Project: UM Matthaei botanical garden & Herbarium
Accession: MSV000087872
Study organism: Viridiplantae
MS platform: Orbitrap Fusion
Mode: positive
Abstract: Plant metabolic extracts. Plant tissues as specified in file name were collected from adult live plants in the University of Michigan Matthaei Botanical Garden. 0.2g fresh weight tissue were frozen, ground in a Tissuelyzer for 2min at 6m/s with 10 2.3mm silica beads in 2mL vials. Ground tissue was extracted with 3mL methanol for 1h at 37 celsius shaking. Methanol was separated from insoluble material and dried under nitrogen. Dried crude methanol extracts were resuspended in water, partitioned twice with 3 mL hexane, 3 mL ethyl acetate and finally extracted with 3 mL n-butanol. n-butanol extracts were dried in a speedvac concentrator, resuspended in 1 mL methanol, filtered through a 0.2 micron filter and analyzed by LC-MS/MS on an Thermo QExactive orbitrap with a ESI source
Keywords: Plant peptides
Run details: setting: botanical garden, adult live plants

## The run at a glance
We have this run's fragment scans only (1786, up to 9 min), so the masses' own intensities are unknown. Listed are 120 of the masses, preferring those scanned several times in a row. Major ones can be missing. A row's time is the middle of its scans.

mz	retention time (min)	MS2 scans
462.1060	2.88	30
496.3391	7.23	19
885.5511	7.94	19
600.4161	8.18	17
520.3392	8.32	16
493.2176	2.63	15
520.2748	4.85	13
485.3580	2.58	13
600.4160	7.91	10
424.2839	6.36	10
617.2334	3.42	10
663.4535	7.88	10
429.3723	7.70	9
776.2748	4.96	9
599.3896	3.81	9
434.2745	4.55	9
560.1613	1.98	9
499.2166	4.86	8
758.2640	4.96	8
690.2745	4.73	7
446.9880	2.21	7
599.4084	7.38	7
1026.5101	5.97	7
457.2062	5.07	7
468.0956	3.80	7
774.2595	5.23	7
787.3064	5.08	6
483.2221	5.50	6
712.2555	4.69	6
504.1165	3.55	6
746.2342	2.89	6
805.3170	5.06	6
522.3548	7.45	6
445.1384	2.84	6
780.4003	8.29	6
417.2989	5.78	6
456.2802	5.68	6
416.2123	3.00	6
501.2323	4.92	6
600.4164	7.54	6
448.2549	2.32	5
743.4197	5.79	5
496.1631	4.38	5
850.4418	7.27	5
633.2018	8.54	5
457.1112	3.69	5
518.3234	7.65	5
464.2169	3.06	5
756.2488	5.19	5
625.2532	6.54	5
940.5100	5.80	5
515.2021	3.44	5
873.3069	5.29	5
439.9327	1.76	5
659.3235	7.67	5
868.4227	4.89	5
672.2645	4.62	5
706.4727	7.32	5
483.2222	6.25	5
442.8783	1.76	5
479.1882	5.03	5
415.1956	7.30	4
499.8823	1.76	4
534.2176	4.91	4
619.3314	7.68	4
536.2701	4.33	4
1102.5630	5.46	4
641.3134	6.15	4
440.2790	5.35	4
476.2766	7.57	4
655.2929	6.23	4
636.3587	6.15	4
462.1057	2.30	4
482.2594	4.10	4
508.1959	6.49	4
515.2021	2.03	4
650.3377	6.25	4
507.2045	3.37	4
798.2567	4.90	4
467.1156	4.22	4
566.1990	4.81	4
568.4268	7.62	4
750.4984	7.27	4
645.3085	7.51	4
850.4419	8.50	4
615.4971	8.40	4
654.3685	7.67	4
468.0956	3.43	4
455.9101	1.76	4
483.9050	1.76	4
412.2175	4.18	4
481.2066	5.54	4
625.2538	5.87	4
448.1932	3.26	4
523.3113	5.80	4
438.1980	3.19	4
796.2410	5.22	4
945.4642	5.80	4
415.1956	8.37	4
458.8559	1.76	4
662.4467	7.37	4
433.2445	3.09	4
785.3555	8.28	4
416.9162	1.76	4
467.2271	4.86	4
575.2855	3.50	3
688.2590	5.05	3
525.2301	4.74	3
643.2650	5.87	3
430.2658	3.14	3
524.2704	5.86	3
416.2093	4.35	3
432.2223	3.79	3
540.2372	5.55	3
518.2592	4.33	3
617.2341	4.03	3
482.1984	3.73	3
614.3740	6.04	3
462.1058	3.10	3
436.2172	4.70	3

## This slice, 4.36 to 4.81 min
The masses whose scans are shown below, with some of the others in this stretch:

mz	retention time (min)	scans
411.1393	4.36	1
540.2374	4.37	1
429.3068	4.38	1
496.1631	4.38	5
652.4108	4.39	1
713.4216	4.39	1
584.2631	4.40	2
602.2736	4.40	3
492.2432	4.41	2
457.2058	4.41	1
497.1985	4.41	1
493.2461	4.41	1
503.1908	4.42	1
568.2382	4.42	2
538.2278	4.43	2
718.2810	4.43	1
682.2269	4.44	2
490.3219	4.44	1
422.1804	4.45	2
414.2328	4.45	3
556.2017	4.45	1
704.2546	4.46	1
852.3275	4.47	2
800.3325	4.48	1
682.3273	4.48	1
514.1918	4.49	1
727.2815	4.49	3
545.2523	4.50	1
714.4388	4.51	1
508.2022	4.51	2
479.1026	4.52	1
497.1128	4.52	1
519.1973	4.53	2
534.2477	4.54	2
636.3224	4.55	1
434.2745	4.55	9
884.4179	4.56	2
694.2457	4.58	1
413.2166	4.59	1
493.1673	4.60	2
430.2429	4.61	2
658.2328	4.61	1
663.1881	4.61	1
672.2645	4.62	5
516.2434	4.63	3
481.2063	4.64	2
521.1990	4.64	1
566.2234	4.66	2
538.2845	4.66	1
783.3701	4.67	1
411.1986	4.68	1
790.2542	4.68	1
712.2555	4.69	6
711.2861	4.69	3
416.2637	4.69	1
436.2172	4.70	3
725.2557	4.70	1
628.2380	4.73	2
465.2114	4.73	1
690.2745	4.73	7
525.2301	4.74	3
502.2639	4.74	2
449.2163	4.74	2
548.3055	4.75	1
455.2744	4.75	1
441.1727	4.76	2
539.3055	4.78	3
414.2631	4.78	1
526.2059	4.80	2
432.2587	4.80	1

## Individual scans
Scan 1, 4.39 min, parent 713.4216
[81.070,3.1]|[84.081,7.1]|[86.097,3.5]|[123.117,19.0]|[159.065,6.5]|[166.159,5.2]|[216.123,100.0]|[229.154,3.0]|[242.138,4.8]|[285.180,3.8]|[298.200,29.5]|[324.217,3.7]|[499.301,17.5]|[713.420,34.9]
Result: Tentative composition C36H61N2O12+.
Peak assignments:
- 713.420 C36H61N2O12+ precursor
- 499.301 C25H43N2O8+
- 298.200 C16H28NO4+
- 242.138 C12H20NO4+
- 216.123 C10H18NO4+
- 166.159 C11H20N+
- 159.065 C7H11O4+
- 123.117 C9H15+
- 84.081 C5H10N+

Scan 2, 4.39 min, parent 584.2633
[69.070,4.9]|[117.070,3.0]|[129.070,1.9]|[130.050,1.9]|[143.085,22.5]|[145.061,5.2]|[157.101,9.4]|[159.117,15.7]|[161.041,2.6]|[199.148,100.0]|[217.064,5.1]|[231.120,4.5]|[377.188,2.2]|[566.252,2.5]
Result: Tentative composition C27H42N3O9S+.
Peak assignments:
- 231.120 C15H19S+
- 199.148 C15H19+
- 159.117 C12H15+
- 157.101 C12H13+
- 145.061 C5H9N2O3+
- 143.085 C11H11+
- 69.070 C5H9+

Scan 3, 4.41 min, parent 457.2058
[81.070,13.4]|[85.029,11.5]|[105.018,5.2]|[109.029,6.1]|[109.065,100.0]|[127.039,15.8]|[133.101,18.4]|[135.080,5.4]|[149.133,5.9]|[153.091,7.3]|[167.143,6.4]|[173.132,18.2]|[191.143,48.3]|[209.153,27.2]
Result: Ion C22H33O10+, likely [M+H]+ of C22H32O10; structure open.
Peak assignments:
- 209.153 C13H21O2+
- 191.143 C13H19O+
- 173.132 C13H17+
- 167.143 C11H19O+
- 153.091 C9H13O2+
- 149.133 C11H17+
- 135.080 C9H11O+
- 133.101 C10H13+
- 127.039 C6H7O3+
- 109.065 C7H9O+
- 109.029 C6H5O2+
- 105.018 C3H5O4+
- 85.029 C4H5O2+
- 81.070 C6H9+
Chance of each structure for C22H32O10 [M+H]+:
- 0.08 CC1=CC(=O)CC(C)(C)C1C=CC(C)OC1OC(COC(=O)CC(=O)O)C(O)C(O)C1O (in silico)
- 0.04 CC(=O)C=CC1=C(C)CC(OC2OC(COC(=O)CC(=O)O)C(O)C(O)C2O)CC1(C)C (in silico)
- 0.88 none of these

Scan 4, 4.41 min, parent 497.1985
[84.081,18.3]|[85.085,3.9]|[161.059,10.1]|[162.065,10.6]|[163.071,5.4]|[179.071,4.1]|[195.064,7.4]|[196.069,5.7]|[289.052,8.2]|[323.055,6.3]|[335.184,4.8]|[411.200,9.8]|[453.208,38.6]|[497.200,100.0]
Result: Losses from the precursor: CO2 to 453.208, C3H2O3 to 411.200. Small ions: 84.081 C5H10N+. Commonly read as 84.081 (lysine or pipecolate immonium), though other structures fit.

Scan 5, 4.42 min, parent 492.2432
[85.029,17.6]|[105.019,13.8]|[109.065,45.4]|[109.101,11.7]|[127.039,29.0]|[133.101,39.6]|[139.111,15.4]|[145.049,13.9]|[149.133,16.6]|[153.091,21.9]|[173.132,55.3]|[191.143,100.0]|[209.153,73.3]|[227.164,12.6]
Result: Ion C22H38NO11+, likely [M+NH4]+ of C22H34O11; structure open.
Peak assignments:
- 227.164 C13H23O3+
- 209.153 C13H21O2+
- 191.143 C13H19O+
- 173.132 C13H17+
- 153.091 C9H13O2+
- 149.133 C11H17+
- 145.049 C6H9O4+
- 139.111 C9H15O+
- 133.101 C10H13+
- 127.039 C6H7O3+
- 109.101 C8H13+
- 109.065 C7H9O+
- 105.019 C3H5O4+
- 85.029 C4H5O2+

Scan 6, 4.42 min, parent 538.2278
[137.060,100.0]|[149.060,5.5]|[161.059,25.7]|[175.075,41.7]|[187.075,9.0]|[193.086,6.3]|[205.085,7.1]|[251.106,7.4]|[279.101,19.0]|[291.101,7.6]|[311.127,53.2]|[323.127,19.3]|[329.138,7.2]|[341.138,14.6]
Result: [M+NH4]+ of C26H32O11; a weak lead is COc1cc(C2Oc3c(OC)cc(C=CCO)cc3C2COC2OC(CO)C(O)C(O)C2O)ccc1O or something close to it. Likely class: 2-arylbenzofuran flavonoids.
Peak assignments:
- 341.138 C20H21O5+
- 329.138 C19H21O5+
- 311.127 C19H19O4+
- 291.101 C19H15O3+
- 279.101 C18H15O3+
- 251.106 C17H15O2+
- 205.085 C12H13O3+
- 193.086 C11H13O3+
- 187.075 C12H11O2+
- 175.075 C11H11O2+
- 161.059 C10H9O2+
- 149.060 C9H9O2+
- 137.060 C8H9O2+

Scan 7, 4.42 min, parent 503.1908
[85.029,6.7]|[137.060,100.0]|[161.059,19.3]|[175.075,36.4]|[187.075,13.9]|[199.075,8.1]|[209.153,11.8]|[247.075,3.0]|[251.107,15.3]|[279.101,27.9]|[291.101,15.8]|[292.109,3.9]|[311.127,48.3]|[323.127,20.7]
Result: Comes out with scan 6, and together they fit one molecule, C26H32O11, as [M+NH4]+ there and [M+H-H2O]+ here. That would make the ion C26H31O10+.
Peak assignments:
- 323.127 C20H19O4+
- 311.127 C19H19O4+
- 291.101 C19H15O3+
- 279.101 C18H15O3+
- 251.107 C17H15O2+
- 209.153 C13H21O2+
- 199.075 C13H11O2+
- 187.075 C12H11O2+
- 175.075 C11H11O2+
- 161.059 C10H9O2+
- 137.060 C8H9O2+
- 85.029 C4H5O2+

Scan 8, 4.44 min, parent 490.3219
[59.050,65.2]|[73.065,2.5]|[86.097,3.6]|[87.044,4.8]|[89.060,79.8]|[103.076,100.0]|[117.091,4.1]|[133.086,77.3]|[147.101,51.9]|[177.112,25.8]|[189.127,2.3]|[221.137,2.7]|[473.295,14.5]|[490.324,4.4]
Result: [M+NH4]+ of C21H44O11, probably COCCOCCOCCOCCOCCOCCOCCOCCOCCOCCO. Likely class: Organooxygen compounds.
Peak assignments:
- 490.324 C21H48NO11+ precursor
- 473.295 C21H45O11+ loss of NH3
- 177.112 C8H17O4+
- 147.101 C7H15O3+ (piece *CCOCCOCCOC)
- 133.086 C6H13O3+
- 117.091 C6H13O2+
- 103.076 C5H11O2+ (piece *CCOCCOC)
- 89.060 C4H9O2+
- 87.044 C4H7O2+
- 59.050 C3H7O+
Chance of each structure for C21H44O11 [M+NH4]+:
- 0.74 COCCOCCOCCOCCOCCOCCOCCOCCOCCOCCO
- 0.26 none of these

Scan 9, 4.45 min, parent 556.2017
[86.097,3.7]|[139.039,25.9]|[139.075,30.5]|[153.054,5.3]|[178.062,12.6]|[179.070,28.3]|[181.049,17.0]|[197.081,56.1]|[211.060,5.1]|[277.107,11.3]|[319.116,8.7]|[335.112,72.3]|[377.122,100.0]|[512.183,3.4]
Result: Ion C25H34NO13+, likely [M+NH4]+ of C25H30O13; structure open.
Peak assignments:
- 377.122 C19H21O8+
- 335.112 C17H19O7+
- 277.107 C15H17O5+
- 211.060 C10H11O5+
- 197.081 C10H13O4+
- 181.049 C9H9O4+
- 179.070 C10H11O3+
- 178.062 C10H10O3+•
- 153.054 C8H9O3+
- 139.075 C8H11O2+
- 139.039 C7H7O3+

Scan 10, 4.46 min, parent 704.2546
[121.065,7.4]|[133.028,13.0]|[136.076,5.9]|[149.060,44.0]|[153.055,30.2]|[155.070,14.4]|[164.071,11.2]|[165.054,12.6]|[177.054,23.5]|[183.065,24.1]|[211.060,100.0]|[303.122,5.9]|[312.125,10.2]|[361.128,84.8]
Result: Tentative composition C34H42NO15+.
Peak assignments:
- 361.128 C19H21O7+
- 303.122 C17H19O5+
- 211.060 C10H11O5+
- 183.065 C9H11O4+
- 177.054 C10H9O3+
- 165.054 C9H9O3+
- 164.071 C9H10NO2+
- 155.070 C8H11O3+
- 153.055 C8H9O3+
- 149.060 C9H9O2+
- 133.028 C8H5O2+
- 121.065 C8H9O+

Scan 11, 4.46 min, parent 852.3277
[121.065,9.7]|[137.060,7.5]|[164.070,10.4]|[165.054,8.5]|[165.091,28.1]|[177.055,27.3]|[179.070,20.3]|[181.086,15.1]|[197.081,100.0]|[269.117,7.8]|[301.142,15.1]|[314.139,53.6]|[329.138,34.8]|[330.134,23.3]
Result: Small ions: 121.065 C8H9O+.

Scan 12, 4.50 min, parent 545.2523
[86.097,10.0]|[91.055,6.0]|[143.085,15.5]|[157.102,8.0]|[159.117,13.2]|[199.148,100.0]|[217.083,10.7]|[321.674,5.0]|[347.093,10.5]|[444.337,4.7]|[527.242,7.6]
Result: Small ions: 159.117 C12H15+, 143.085 C11H11+.

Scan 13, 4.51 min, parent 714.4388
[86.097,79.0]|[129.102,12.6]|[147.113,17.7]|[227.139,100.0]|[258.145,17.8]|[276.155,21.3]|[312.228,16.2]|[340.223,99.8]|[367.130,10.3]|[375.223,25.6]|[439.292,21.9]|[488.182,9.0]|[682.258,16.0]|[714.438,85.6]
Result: Small ions: 147.113 C6H15N2O2+, 129.102 C6H13N2O+, 86.097 C5H12N+. Commonly read as 86.097 (leucine or isoleucine immonium), though other structures fit.

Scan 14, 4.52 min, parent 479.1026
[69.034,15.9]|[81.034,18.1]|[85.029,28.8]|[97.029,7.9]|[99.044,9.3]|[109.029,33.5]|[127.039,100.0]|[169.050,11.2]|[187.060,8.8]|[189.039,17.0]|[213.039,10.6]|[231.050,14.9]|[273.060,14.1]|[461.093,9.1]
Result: Tentative composition C18H23O15+.
Peak assignments:
- 461.093 C18H21O14+ loss of H2O
- 273.060 C11H13O8+
- 231.050 C9H11O7+
- 213.039 C9H9O6+
- 189.039 C7H9O6+
- 187.060 C8H11O5+
- 169.050 C8H9O4+
- 127.039 C6H7O3+
- 109.029 C6H5O2+
- 99.044 C5H7O2+
- 97.029 C5H5O2+
- 85.029 C4H5O2+
- 81.034 C5H5O+
- 69.034 C4H5O+

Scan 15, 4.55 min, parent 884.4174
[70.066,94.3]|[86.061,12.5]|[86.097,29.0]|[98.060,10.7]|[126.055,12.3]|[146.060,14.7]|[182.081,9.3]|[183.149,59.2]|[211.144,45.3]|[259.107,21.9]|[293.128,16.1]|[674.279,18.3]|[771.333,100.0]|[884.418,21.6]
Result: Small ions: 146.060 C9H8NO+, 126.055 C6H8NO2+, 98.060 C5H8NO+, 86.097 C5H12N+. Commonly read as 86.097 (leucine or isoleucine immonium), though other structures fit.

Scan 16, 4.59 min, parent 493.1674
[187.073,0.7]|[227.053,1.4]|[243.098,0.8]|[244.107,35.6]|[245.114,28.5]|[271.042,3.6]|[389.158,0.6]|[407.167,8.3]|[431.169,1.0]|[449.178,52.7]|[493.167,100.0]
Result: Ion C22H30NaO11+, likely [M+Na]+ of C22H30O11; structure open.
Peak assignments:
- 493.167 C22H30NaO11+ precursor
- 449.178 C21H30NaO9+ loss of CO2
- 407.167 C19H28NaO8+ loss of C3H2O3
- 271.042 C9H12NaO8+
- 245.114 C13H18NaO3+
- 244.107 C13H17NaO3+•

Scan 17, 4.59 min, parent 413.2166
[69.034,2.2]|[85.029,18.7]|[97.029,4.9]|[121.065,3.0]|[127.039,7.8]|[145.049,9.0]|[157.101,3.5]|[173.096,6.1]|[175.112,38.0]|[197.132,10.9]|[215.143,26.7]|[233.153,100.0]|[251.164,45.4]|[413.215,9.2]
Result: Ion C21H33O8+, likely [M+H]+ of C21H32O8; structure open.
Peak assignments:
- 413.215 C21H33O8+ precursor
- 251.164 C15H23O3+
- 233.153 C15H21O2+
- 215.143 C15H19O+
- 197.132 C15H17+
- 175.112 C12H15O+
- 173.096 C12H13O+
- 145.049 C6H9O4+
- 127.039 C6H7O3+
- 97.029 C5H5O2+
- 85.029 C4H5O2+

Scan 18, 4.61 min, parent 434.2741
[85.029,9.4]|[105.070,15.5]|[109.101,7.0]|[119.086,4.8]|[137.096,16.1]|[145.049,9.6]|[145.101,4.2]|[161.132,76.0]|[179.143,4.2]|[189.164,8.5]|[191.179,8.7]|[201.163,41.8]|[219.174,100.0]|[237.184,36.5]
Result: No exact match. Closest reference: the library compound, CC(=O)CCC1=C(C)C(OC2OC(CO)C(O)C(O)C2O)C(O)CC1(C)C ([M+NH4]+ 406.2435), shifted by +28.0313 (+C2H4). Formula C21H36O8, [M+NH4]+. The scaffold is a hypothesis.
Peak assignments:
- 237.184 C15H25O2+
- 219.174 C15H23O+
- 201.163 C15H21+
- 191.179 C14H23+
- 179.143 C12H19O+
- 161.132 C12H17+
- 145.101 C11H13+
- 145.049 C6H9O4+
- 137.096 C9H13O+
- 119.086 C9H11+
- 109.101 C8H13+
- 105.070 C8H9+
- 85.029 C4H5O2+

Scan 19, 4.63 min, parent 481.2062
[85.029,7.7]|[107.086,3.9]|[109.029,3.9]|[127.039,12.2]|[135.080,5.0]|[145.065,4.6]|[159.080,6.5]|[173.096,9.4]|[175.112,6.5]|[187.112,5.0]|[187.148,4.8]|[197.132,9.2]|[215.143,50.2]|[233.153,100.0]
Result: The ion is C24H33O10+. Likely class: Prenol lipids.
Peak assignments:
- 233.153 C15H21O2+
- 215.143 C15H19O+
- 197.132 C15H17+
- 187.148 C14H19+
- 187.112 C13H15O+
- 175.112 C12H15O+
- 173.096 C12H13O+
- 159.080 C11H11O+
- 145.065 C10H9O+
- 135.080 C9H11O+
- 127.039 C6H7O3+
- 85.029 C4H5O2+

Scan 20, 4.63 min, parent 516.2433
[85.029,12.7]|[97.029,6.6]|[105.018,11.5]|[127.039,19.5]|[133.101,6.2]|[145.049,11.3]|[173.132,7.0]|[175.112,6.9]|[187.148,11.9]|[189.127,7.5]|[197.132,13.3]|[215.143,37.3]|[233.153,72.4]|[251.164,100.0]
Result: Ion C24H38NO11+, likely [M+NH4]+ of C24H34O11; structure open.
Peak assignments:
- 251.164 C15H23O3+
- 233.153 C15H21O2+
- 215.143 C15H19O+
- 197.132 C15H17+
- 189.127 C13H17O+
- 187.148 C14H19+
- 175.112 C12H15O+
- 173.132 C13H17+
- 145.049 C6H9O4+
- 133.101 C10H13+
- 127.039 C6H7O3+
- 105.018 C3H5O4+
- 97.029 C5H5O2+
- 85.029 C4H5O2+

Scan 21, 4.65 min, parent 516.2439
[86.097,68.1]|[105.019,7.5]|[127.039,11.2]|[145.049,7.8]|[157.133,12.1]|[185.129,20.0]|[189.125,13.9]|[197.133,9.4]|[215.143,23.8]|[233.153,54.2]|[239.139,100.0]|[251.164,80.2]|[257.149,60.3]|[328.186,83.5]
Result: The ion is C24H38NO11+. This scan alone may not settle the call.

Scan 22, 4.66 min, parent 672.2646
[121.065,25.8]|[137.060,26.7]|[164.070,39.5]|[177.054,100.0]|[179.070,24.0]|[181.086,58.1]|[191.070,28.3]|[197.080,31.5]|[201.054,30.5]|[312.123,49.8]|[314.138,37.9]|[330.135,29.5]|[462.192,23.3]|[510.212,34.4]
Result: Ion C34H42NO13+, likely [M+H]+ of C34H41NO13; structure open.
Peak assignments:
- 510.212 C28H32NO8+
- 462.192 C27H28NO6+
- 314.138 C18H20NO4+
- 312.123 C18H18NO4+
- 201.054 C12H9O3+
- 197.080 C10H13O4+
- 191.070 C11H11O3+
- 181.086 C10H13O3+
- 179.070 C10H11O3+
- 177.054 C10H9O3+
- 164.070 C9H10NO2+
- 137.060 C8H9O2+
- 121.065 C8H9O+

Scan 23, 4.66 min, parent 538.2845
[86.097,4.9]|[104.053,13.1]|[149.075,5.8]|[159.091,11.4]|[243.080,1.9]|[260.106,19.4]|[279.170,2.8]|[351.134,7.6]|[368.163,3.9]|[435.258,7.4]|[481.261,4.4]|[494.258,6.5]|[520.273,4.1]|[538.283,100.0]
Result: The ion is C24H44NO12+. This scan alone may not settle the call.

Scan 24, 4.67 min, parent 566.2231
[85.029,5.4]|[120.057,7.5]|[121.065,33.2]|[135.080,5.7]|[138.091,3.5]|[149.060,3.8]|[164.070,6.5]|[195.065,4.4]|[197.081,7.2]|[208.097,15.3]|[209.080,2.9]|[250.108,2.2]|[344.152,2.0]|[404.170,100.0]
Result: Tentative composition C27H36NO12+. This scan alone may not settle the call.
Peak assignments:
- 404.170 C21H26NO7+
- 208.097 C11H14NO3+
- 197.081 C10H13O4+
- 195.065 C10H11O4+
- 164.070 C9H10NO2+
- 135.080 C9H11O+
- 121.065 C8H9O+
- 85.029 C4H5O2+

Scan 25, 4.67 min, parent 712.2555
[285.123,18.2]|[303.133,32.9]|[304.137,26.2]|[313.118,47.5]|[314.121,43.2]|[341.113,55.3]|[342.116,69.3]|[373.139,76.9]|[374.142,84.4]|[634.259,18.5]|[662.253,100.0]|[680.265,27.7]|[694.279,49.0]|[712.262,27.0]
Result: The ion is C34H43NNaO14+. This scan alone may not settle the call.

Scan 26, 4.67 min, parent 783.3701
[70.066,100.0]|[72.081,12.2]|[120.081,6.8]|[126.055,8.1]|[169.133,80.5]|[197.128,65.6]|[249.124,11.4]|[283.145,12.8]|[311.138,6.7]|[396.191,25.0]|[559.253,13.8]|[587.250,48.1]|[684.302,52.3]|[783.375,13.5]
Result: Small ions: 169.133 C9H17N2O+, 126.055 C6H8NO2+, 120.081 C8H10N+, 72.081 C4H10N+.

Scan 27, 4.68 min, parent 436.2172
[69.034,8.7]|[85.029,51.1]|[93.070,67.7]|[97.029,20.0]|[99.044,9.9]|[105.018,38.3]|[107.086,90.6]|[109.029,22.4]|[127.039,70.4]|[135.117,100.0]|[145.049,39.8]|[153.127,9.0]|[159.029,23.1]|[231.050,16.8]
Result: Ion C19H34NO10+, likely [M+NH4]+ of C19H30O10; structure open.
Peak assignments:
- 231.050 C9H11O7+
- 159.029 C6H7O5+
- 153.127 C10H17O+
- 145.049 C6H9O4+
- 135.117 C10H15+
- 127.039 C6H7O3+
- 109.029 C6H5O2+
- 107.086 C8H11+
- 105.018 C3H5O4+
- 99.044 C5H7O2+
- 97.029 C5H5O2+
- 93.070 C7H9+
- 85.029 C4H5O2+
- 69.034 C4H5O+
Chance of each structure for C19H30O10 [M+NH4]+:
- 0.10 CC(C)C1=CC(OC2OC(COC(=O)CC(=O)O)C(O)C(O)C2O)C(C)(O)CC1
- 0.04 CC(C)C1=C(OC2OC(COC(=O)CC(=O)O)C(O)C(O)C2O)CC(C)(O)CC1
- 0.86 none of these

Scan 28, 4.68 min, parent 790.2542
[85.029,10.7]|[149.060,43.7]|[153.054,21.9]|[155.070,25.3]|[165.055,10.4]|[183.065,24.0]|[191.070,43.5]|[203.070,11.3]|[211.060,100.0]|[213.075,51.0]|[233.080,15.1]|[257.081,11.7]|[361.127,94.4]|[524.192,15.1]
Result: Tentative composition C37H44NO18+. Another ion of the same compound would help confirm this.
Peak assignments:
- 524.192 C28H30NO9+
- 361.127 C19H21O7+
- 257.081 C15H13O4+
- 233.080 C13H13O4+
- 213.075 C10H13O5+
- 211.060 C10H11O5+
- 203.070 C12H11O3+
- 191.070 C11H11O3+
- 183.065 C9H11O4+
- 165.055 C9H9O3+
- 155.070 C8H11O3+
- 153.054 C8H9O3+
- 149.060 C9H9O2+
- 85.029 C4H5O2+

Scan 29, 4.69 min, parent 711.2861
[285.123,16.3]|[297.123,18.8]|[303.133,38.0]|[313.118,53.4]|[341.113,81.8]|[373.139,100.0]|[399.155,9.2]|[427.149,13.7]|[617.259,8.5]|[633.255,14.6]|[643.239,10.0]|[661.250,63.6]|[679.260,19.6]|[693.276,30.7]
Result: Tentative composition C35H43N4O12+.
Peak assignments:
- 693.276 C35H41N4O11+ loss of H2O
- 679.260 C34H39N4O11+ loss of CH4O
- 661.250 C34H37N4O10+
- 643.239 C34H35N4O9+
- 633.255 C33H37N4O9+ loss of C2H6O3
- 427.149 C22H23N2O7+
- 399.155 C21H23N2O6+
- 373.139 C19H21N2O6+
- 341.113 C18H17N2O5+
- 313.118 C17H17N2O4+
- 303.133 C16H19N2O4+
- 297.123 C17H17N2O3+
- 285.123 C16H17N2O3+

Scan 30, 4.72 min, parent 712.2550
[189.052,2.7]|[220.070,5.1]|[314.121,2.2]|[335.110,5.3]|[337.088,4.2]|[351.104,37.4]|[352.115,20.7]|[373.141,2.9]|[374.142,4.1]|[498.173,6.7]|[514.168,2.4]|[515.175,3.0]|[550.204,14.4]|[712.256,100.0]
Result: Tentative composition C34H43NNaO14+. This scan alone may not settle the call.
Peak assignments:
- 712.256 C34H43NNaO14+ precursor
- 550.204 C28H33NNaO9+
- 514.168 C24H29NNaO10+
- 498.173 C24H29NNaO9+
- 374.142 C14H25NNaO9+
- 373.141 C22H22NaO4+
- 352.115 C18H19NNaO5+
- 351.104 C15H20NaO8+
- 335.110 C15H20NaO7+
- 314.121 C12H21NNaO7+
- 220.070 C10H13NaO4+•
- 189.052 C9H10NaO3+

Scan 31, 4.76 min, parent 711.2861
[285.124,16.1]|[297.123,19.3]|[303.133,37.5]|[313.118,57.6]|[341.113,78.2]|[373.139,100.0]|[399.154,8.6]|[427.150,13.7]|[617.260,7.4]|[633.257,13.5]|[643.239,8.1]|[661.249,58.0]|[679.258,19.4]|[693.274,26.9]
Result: Tentative composition C35H43N4O12+.
Peak assignments:
- 661.249 C34H37N4O10+
- 643.239 C34H35N4O9+
- 427.150 C22H23N2O7+
- 399.154 C21H23N2O6+
- 373.139 C19H21N2O6+
- 341.113 C18H17N2O5+
- 313.118 C17H17N2O4+
- 303.133 C16H19N2O4+
- 297.123 C17H17N2O3+
- 285.124 C16H17N2O3+

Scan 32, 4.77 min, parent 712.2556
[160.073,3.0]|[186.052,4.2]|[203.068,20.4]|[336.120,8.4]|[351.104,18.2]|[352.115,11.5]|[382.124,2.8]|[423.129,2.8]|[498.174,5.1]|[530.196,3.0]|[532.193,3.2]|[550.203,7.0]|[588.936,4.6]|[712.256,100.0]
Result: Ion C34H43NNaO14+, likely [M+Na]+ of C34H43NO14; structure open. This scan alone may not settle the call.
Peak assignments:
- 712.256 C34H43NNaO14+ precursor
- 550.203 C28H33NNaO9+
- 532.193 C28H31NNaO8+
- 530.196 C22H35NaO13+•
- 423.129 C20H23O10+
- 352.115 C18H19NNaO5+
- 336.120 C18H19NNaO4+
- 203.068 C10H12NaO3+
- 186.052 C9H9NNaO2+
- 160.073 C8H11NNaO+

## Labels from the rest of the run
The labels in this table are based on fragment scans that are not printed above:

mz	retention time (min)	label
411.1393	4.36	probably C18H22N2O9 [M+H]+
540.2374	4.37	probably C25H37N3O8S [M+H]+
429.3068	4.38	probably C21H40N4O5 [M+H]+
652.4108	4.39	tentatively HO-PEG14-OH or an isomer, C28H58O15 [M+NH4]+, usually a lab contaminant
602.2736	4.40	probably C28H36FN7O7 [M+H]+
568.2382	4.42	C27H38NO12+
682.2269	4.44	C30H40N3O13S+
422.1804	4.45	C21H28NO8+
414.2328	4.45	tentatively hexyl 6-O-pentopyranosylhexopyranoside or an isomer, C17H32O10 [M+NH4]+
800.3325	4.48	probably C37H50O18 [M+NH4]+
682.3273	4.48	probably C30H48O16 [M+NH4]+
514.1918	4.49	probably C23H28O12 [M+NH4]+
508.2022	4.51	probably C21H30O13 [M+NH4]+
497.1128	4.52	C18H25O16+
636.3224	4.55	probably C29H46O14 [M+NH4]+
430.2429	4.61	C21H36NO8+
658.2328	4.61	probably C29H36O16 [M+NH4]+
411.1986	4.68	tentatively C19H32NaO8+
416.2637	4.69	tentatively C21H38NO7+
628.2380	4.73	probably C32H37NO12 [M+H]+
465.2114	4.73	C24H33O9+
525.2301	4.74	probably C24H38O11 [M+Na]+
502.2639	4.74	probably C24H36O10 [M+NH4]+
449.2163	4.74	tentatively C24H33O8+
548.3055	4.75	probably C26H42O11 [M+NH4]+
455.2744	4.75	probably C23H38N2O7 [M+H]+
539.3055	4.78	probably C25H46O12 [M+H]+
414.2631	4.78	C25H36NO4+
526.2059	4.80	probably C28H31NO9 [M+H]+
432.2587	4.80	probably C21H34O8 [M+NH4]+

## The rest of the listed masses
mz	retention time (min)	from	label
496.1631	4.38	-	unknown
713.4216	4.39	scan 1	tentatively C36H61N2O12+
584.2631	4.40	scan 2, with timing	tentatively C27H42N3O9S+, though it may just be [M+H-H2O]+ of the molecule that gives 602.2736 (C28H36FN7O7)
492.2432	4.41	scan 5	probably C22H34O11 [M+NH4]+
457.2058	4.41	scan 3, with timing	probably [M+H-H2O]+ of the molecule that gives 492.2432 (C22H34O11)
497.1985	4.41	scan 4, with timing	probably [M+Na]+ of the molecule that gives 492.2432 (C22H34O11)
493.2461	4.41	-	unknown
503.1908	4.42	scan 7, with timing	probably [M+H-H2O]+ of the molecule that gives 538.2278 (C26H32O11)
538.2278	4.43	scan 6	tentatively COc1cc(C2Oc3c(OC)cc(C=CCO)cc3C2COC2OC(CO)C(O)C(O)C2O)ccc1O or an isomer, C26H32O11 [M+NH4]+
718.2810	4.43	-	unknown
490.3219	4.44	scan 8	likely COCCOCCOCCOCCOCCOCCOCCOCCOCCOCCO, C21H44O11 [M+NH4]+, usually a lab contaminant
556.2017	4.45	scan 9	probably C25H30O13 [M+NH4]+
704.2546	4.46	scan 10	tentatively C34H42NO15+
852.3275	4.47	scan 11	unknown
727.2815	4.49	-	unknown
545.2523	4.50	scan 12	unknown
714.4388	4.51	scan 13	unknown
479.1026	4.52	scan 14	tentatively C18H23O15+
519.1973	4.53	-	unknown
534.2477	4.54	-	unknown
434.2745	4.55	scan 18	probably C21H36O8 [M+NH4]+
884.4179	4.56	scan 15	unknown
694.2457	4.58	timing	probably [M+Na]+ of the molecule that gives 672.2645 (C34H41NO13)
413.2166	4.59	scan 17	probably C21H32O8 [M+H]+
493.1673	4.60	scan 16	probably C22H30O11 [M+Na]+
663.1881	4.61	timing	probably [M+Na]+ of the molecule that gives 658.2328 (C29H36O16)
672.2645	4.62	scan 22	probably C34H41NO13 [M+H]+
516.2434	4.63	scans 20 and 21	probably C24H34O11 [M+NH4]+
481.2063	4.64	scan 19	C24H33O10+
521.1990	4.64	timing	probably [M+Na]+ of the molecule that gives 516.2434 (C24H34O11)
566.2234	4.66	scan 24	tentatively C27H36NO12+
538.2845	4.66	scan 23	probably C24H44NO12+
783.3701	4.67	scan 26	unknown
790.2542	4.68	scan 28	tentatively C37H44NO18+
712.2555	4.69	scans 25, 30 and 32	probably C34H43NO14 [M+Na]+
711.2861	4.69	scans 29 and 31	tentatively C35H43N4O12+
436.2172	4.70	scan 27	probably C19H30O10 [M+NH4]+
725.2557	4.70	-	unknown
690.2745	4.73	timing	probably [M+H]+ of the molecule that gives 712.2555 (C34H43NO14)
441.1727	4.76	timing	probably [M+Na]+ of the molecule that gives 436.2172 (C19H30O10)

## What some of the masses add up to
- At 4.41 min, 3 masses probably come from one molecule, C22H34O11: 492.2432 [M+NH4]+, 497.1985 [M+Na]+ and 457.2058 [M+H-H2O]+.
- At 4.43 min, 2 masses probably come from one molecule, tentatively COc1cc(C2Oc3c(OC)cc(C=CCO)cc3C2COC2OC(CO)C(O)C(O)C2O)ccc1O or an isomer (C26H32O11): 538.2278 [M+NH4]+ and 503.1908 [M+H-H2O]+.
- At 4.61 min, 2 masses probably come from one molecule, C29H36O16: 658.2328 [M+NH4]+ and 663.1881 [M+Na]+.
- At 4.62 min, 2 masses probably come from one molecule, C34H41NO13: 672.2645 [M+H]+ and 694.2457 [M+Na]+.
- At 4.63 min, 2 masses probably come from one molecule, C24H34O11: 516.2434 [M+NH4]+ and 521.1990 [M+Na]+.
- At 4.69 min, 2 masses probably come from one molecule, C34H43NO14: 712.2555 [M+Na]+ and 690.2745 [M+H]+.
- At 4.70 min, 2 masses probably come from one molecule, C19H30O10: 436.2172 [M+NH4]+ and 441.1727 [M+Na]+.